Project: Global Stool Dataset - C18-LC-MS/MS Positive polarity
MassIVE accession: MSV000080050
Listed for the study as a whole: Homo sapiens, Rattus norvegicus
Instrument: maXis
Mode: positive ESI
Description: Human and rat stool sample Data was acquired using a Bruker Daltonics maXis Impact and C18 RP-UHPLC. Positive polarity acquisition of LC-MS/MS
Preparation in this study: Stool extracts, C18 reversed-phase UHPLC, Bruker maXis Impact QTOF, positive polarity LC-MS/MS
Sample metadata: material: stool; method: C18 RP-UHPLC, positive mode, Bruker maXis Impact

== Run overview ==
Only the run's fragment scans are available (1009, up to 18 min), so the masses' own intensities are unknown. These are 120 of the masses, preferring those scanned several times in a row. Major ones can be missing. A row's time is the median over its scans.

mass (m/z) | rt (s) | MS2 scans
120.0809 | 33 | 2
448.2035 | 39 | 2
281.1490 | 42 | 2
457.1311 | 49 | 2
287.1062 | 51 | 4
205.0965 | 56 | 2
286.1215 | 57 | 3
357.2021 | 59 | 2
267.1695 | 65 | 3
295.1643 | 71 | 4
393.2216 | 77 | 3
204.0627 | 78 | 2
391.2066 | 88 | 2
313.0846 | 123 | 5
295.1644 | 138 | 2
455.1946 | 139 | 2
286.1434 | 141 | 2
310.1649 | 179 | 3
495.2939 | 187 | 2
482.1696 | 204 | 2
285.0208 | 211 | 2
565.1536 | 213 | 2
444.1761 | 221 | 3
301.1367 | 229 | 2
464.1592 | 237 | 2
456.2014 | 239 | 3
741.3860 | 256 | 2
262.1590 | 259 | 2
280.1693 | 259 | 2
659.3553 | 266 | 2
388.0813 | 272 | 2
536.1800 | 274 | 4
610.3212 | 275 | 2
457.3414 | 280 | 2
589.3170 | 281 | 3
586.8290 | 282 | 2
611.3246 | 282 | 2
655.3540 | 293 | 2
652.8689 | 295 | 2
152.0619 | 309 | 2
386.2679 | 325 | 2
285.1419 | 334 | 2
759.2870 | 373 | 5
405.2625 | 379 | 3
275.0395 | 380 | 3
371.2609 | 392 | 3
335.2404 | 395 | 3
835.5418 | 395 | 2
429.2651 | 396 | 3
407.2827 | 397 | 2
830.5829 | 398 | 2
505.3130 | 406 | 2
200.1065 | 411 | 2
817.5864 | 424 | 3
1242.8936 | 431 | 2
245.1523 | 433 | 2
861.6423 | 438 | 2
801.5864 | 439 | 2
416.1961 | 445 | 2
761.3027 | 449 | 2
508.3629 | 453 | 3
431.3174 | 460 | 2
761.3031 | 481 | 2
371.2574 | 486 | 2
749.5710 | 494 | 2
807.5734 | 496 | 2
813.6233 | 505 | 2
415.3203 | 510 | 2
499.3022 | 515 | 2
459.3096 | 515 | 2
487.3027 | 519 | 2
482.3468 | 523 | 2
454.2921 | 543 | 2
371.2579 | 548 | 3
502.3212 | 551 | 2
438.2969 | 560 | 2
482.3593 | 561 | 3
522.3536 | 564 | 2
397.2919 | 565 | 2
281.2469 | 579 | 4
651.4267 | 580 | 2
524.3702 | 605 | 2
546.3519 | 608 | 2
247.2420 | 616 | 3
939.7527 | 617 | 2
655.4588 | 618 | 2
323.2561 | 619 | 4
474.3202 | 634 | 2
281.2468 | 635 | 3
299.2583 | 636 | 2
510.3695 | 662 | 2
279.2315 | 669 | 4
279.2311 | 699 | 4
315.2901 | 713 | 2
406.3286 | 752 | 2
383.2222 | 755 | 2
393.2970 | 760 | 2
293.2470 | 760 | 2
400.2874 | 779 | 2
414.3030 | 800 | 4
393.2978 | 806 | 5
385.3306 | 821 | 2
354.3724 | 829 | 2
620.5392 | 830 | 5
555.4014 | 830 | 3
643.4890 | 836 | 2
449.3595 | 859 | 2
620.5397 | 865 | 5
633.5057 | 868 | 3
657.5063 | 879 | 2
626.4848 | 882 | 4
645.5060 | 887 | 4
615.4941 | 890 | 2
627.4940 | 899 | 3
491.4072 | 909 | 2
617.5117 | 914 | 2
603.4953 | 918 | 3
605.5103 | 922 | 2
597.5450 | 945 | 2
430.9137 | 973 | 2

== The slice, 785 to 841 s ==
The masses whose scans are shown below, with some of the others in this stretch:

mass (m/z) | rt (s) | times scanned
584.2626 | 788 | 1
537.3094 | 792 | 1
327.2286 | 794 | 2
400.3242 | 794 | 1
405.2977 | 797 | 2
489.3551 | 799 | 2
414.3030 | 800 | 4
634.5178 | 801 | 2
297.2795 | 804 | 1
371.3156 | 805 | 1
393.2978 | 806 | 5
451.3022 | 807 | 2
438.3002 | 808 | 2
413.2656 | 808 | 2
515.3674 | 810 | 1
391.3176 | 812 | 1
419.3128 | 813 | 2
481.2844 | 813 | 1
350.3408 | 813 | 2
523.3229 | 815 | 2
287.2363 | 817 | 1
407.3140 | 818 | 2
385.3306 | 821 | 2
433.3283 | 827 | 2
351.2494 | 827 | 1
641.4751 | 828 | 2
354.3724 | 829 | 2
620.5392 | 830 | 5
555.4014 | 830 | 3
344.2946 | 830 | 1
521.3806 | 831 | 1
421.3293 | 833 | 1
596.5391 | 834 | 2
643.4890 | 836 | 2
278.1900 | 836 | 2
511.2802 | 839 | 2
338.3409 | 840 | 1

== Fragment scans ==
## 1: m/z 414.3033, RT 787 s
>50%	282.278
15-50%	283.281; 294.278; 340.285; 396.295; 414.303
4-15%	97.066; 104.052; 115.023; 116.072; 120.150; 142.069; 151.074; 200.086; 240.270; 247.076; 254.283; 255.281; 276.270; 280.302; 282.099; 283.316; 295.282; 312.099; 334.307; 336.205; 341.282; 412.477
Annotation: Best ion formula, uncertain: C23H44NO3S+. (p = 0.79).
Fragment ions: 414.303 = C23H44NO3S+ (precursor); 340.285 = C20H38NO3+; 294.278 = C19H36NO+; 282.278 = C18H36NO+; 254.283 = C17H36N+; 151.074 = C9H11O2+; 104.052 = C4H10NS+

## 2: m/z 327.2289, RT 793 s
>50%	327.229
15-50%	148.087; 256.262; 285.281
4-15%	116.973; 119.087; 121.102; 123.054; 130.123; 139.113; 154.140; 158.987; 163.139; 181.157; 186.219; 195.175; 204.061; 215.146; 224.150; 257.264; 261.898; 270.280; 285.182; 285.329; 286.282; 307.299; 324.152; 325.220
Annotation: Best ion formula, uncertain: C20H32NaO2+.

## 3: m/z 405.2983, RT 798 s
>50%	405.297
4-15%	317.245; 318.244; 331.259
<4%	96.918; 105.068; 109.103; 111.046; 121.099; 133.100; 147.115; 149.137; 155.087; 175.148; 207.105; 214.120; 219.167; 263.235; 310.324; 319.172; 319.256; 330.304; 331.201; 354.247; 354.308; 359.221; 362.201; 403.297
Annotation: Best ion formula, uncertain: C25H41O4+. The call may need more than this one scan.

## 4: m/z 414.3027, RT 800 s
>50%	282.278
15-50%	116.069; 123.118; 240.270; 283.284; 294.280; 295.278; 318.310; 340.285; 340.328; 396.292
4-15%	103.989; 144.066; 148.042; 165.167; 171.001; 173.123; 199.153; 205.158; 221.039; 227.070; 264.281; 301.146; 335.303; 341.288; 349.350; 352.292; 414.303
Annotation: Best ion formula, uncertain: C23H44NO3S+.

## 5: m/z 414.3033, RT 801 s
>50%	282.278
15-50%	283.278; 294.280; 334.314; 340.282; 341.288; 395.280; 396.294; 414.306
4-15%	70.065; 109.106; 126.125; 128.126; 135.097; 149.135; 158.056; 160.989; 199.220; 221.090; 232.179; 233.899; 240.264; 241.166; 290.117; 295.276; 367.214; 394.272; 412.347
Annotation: Fragments with one fitting formula: 70.065 C4H8N+. Formula: undetermined. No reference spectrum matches.

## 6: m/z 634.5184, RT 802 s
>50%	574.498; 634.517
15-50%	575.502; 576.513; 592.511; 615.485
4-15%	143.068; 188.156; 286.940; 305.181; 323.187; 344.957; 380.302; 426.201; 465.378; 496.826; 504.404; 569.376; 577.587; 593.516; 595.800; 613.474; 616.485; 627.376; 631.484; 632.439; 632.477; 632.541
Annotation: Neutral losses: C2H4O2 to 574.498. Tentative formulas, best first: C42H68NO3+ 0.18. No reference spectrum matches.

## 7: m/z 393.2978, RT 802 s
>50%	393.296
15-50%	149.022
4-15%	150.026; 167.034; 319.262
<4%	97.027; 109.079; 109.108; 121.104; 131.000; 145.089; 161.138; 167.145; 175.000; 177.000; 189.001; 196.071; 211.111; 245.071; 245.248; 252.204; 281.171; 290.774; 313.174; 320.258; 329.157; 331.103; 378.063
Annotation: Best ion formula, uncertain: C22H42NaO4+. This scan alone may not settle the call.

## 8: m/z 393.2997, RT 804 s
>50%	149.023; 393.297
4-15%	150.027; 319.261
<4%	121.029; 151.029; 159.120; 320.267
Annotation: Best ion formula, uncertain: C22H42NaO4+. This scan alone may not settle the call.

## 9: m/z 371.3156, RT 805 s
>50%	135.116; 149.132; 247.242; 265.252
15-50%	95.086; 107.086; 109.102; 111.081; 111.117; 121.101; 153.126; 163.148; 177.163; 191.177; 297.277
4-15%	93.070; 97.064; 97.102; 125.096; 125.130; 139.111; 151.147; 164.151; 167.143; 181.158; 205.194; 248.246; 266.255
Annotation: Best ion formula, uncertain: C22H43O4+. (p = 0.76).
Fragment ions: 297.277 = C19H37O2+; 265.252 = C18H33O+; 181.158 = C12H21O+; 177.163 = C13H21+; 167.143 = C11H19O+; 163.148 = C12H19+; 153.126 = C10H17O+; 151.147 = C11H19+; 149.132 = C11H17+; 139.111 = C9H15O+; 135.116 = C10H15+; 125.096 = C8H13O+; 121.101 = C9H13+; 111.117 = C8H15+; 111.081 = C7H11O+; 107.086 = C8H11+; 97.064 = C6H9O+; 95.086 = C7H11+; 93.070 = C7H9+

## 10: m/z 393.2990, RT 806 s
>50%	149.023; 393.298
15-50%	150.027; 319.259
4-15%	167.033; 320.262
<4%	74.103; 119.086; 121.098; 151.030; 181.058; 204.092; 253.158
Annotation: Ion C22H42NaO4+, likely [M+Na]+ of C22H42O4; structure open.

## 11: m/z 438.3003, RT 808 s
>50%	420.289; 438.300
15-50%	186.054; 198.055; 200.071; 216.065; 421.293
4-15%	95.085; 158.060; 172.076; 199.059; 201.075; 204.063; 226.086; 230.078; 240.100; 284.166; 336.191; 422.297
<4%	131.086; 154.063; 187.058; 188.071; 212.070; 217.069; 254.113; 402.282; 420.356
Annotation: Ion formula C28H40NO3+; adduct and structure open. (p = 0.97).
Fragment ions: 438.300 = C28H40NO3+ (precursor); 420.289 = C28H38NO2+; 240.100 = C15H14NO2+; 226.086 = C14H12NO2+; 216.065 = C12H10NO3+; 200.071 = C12H10NO2+; 198.055 = C12H8NO2+; 186.054 = C11H8NO2+; 172.076 = C11H10NO+; 158.060 = C10H8NO+; 95.085 = C7H11+

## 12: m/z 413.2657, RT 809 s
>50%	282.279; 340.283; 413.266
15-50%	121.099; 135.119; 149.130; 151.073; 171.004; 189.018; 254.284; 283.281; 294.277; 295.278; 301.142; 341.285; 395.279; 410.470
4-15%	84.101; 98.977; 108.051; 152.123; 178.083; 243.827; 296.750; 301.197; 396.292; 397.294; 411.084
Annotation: Ion formula C24H38NaO4+; adduct and structure open. This scan alone may not settle the call. Much of the strong signal is not assigned to this ion.

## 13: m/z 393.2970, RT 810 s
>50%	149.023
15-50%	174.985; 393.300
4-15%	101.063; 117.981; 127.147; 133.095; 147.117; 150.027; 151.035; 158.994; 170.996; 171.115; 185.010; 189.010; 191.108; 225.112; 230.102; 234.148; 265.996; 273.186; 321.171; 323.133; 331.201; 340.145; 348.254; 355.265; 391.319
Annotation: Best ion formula, uncertain: C24H41O4+. This scan alone may not settle the call. (p = 0.66).
Fragment ions: 393.300 = C24H41O4+ (precursor); 225.112 = C12H17O4+; 171.115 = C13H15+; 149.023 = C8H5O3+; 147.117 = C11H15+; 127.147 = C9H19+

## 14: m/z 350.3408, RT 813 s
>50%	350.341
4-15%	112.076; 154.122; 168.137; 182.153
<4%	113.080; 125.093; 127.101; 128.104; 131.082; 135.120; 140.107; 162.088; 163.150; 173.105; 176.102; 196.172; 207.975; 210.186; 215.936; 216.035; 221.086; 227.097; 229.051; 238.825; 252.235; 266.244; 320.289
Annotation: Tentatively the lipid FA 18:1 amide of piperidine (C23H43NO, [M+H]+).

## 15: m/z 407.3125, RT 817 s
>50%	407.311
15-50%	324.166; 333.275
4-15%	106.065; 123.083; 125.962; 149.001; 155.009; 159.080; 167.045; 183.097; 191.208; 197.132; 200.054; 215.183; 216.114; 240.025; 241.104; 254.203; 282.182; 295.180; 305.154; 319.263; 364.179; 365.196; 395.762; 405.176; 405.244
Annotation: Best ion formula, uncertain: C23H44NaO4+. This ion alone may not settle the call.

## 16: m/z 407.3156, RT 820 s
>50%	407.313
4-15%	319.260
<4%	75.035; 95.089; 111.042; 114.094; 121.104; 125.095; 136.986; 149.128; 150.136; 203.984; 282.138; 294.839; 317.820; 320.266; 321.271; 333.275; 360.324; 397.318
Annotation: Tentatively the lipid MG 20:1 (C23H44O4, [M+Na]+). This ion alone may not settle the call. (p = 0.62).
Fragment ions: 407.313 = C23H44NaO4+ (precursor); 333.275 = C20H38NaO2+; 319.260 = C19H36NaO2+; 125.095 = C8H13O+; 111.042 = C4H8NaO2+

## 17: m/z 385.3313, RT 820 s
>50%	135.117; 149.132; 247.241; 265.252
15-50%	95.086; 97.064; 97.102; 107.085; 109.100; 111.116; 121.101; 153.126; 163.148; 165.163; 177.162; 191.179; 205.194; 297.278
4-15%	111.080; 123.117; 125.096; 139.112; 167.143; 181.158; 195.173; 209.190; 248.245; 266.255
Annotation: Comes out with scan 16, and the two masses fit one molecule, C23H44O4, as [M+Na]+ there and [M+H]+ here. The ion is then C23H45O4+.
Fragment ions: 297.278 = C19H37O2+; 265.252 = C18H33O+; 209.190 = C14H25O+; 205.194 = C15H25+; 195.173 = C13H23O+; 191.179 = C14H23+; 181.158 = C12H21O+; 177.162 = C13H21+; 167.143 = C11H19O+; 165.163 = C12H21+; 163.148 = C12H19+; 153.126 = C10H17O+; 149.132 = C11H17+; 139.112 = C9H15O+; 135.117 = C10H15+; 125.096 = C8H13O+; 123.117 = C9H15+; 121.101 = C9H13+; 111.116 = C8H15+; 111.080 = C7H11O+; 109.100 = C8H13+; 107.085 = C8H11+; 97.102 = C7H13+; 97.064 = C6H9O+; 95.086 = C7H11+

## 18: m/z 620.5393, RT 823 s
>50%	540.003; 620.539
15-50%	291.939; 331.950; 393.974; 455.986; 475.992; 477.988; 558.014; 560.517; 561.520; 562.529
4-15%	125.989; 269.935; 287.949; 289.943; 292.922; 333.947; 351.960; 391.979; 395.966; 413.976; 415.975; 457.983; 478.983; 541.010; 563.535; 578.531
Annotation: Reads as inorganic or metal-containing ion. (p = 0.80)

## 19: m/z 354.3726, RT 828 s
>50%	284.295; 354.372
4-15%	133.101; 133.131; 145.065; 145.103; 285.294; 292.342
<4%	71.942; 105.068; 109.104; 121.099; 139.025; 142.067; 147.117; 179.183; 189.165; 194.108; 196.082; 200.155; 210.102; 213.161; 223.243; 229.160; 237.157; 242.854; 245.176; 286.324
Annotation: [M+H]+ of C23H47NO; a weak lead is N-undecyldodecanamide, CCCCCCCCCCCNC(=O)CCCCCCCCCCC or something close to it. (p = 0.50).
Fragment ions: 354.372 = C23H48NO+ (precursor); 284.295 = C18H38NO+

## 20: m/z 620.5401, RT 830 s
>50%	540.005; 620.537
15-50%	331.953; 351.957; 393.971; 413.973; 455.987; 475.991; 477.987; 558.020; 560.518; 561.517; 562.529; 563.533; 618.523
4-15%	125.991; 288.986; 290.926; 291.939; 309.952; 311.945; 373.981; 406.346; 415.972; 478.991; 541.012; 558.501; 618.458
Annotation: Reads as inorganic or metal-containing ion. (p = 0.80)

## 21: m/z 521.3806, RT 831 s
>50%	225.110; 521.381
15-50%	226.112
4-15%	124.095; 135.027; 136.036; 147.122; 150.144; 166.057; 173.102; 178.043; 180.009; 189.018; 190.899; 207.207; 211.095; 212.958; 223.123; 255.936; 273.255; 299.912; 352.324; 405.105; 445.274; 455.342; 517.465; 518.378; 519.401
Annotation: Best ion formula, uncertain: C29H54NaO6+. (p = 0.54).
Possible structures for C29H54O6 [M+Na]+ (probability): 0.34 CCCCCCCC(=O)OCC(C)(COC(=O)CCCCCCC)COC(=O)CCCCCCC; 0.66 none of these
Fragment ions: 521.381 = C29H54NaO6+ (precursor); 225.110 = C10H18NaO4+; 211.095 = C11H15O4+

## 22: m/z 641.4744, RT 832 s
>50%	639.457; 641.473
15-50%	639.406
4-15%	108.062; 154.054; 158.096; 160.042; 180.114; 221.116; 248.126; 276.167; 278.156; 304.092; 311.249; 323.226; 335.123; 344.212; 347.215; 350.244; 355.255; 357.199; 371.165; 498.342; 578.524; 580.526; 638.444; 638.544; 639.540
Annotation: Fragments with one fitting formula: 158.096 C11H12N+. Formula: undetermined. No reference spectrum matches.

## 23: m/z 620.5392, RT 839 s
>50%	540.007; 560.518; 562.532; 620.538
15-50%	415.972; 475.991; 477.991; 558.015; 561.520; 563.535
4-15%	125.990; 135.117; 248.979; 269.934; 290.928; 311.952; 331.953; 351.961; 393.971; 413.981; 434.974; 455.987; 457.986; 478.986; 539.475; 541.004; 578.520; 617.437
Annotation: Reads as inorganic or metal-containing ion. (p = 0.80)

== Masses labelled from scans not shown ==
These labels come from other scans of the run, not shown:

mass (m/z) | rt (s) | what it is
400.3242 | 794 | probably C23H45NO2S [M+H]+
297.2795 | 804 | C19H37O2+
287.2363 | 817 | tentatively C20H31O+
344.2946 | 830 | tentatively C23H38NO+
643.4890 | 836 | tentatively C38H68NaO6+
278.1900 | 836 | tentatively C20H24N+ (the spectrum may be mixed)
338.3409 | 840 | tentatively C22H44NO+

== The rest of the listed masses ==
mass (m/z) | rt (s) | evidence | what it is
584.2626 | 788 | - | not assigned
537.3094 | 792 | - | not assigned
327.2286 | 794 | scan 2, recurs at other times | tentatively C20H32NaO2+ (perhaps background, or a peak's tail)
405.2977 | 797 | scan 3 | tentatively C25H41O4+
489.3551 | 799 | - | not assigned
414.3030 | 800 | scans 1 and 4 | tentatively C23H44NO3S+
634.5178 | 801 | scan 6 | not assigned
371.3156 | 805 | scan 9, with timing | probably [M+H]+ of the molecule that gives 393.2978 (C22H42O4)
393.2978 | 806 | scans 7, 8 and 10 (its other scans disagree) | probably C22H42O4 [M+Na]+
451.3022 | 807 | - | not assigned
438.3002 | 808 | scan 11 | C28H40NO3+
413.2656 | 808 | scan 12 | probably C24H38NaO4+ (the spectrum may be mixed)
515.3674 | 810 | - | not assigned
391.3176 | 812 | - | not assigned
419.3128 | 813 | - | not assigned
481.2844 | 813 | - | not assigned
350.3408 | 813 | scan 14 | tentatively FA 18:1 amide of piperidine, C23H43NO [M+H]+
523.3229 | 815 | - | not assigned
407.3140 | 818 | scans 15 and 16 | tentatively MG 20:1, C23H44O4 [M+Na]+
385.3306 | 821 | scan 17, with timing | probably [M+H]+ of the molecule that gives 407.3140 (tentatively MG 20:1)
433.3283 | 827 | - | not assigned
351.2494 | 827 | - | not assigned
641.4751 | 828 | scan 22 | not assigned
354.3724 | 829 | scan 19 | tentatively N-undecyldodecanamide or an isomer, C23H47NO [M+H]+
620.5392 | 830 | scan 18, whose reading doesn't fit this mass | not assigned
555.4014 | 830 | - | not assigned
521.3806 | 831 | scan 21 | tentatively C29H54NaO6+
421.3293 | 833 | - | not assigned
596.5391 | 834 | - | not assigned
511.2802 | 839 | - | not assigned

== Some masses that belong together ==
- At 806 s, 2 masses probably come from one molecule, C22H42O4: 393.2978 [M+Na]+ and 371.3156 [M+H]+.
- At 818 s, 2 masses probably come from one molecule, tentatively MG 20:1 (C23H44O4): 407.3140 [M+Na]+ and 385.3306 [M+H]+.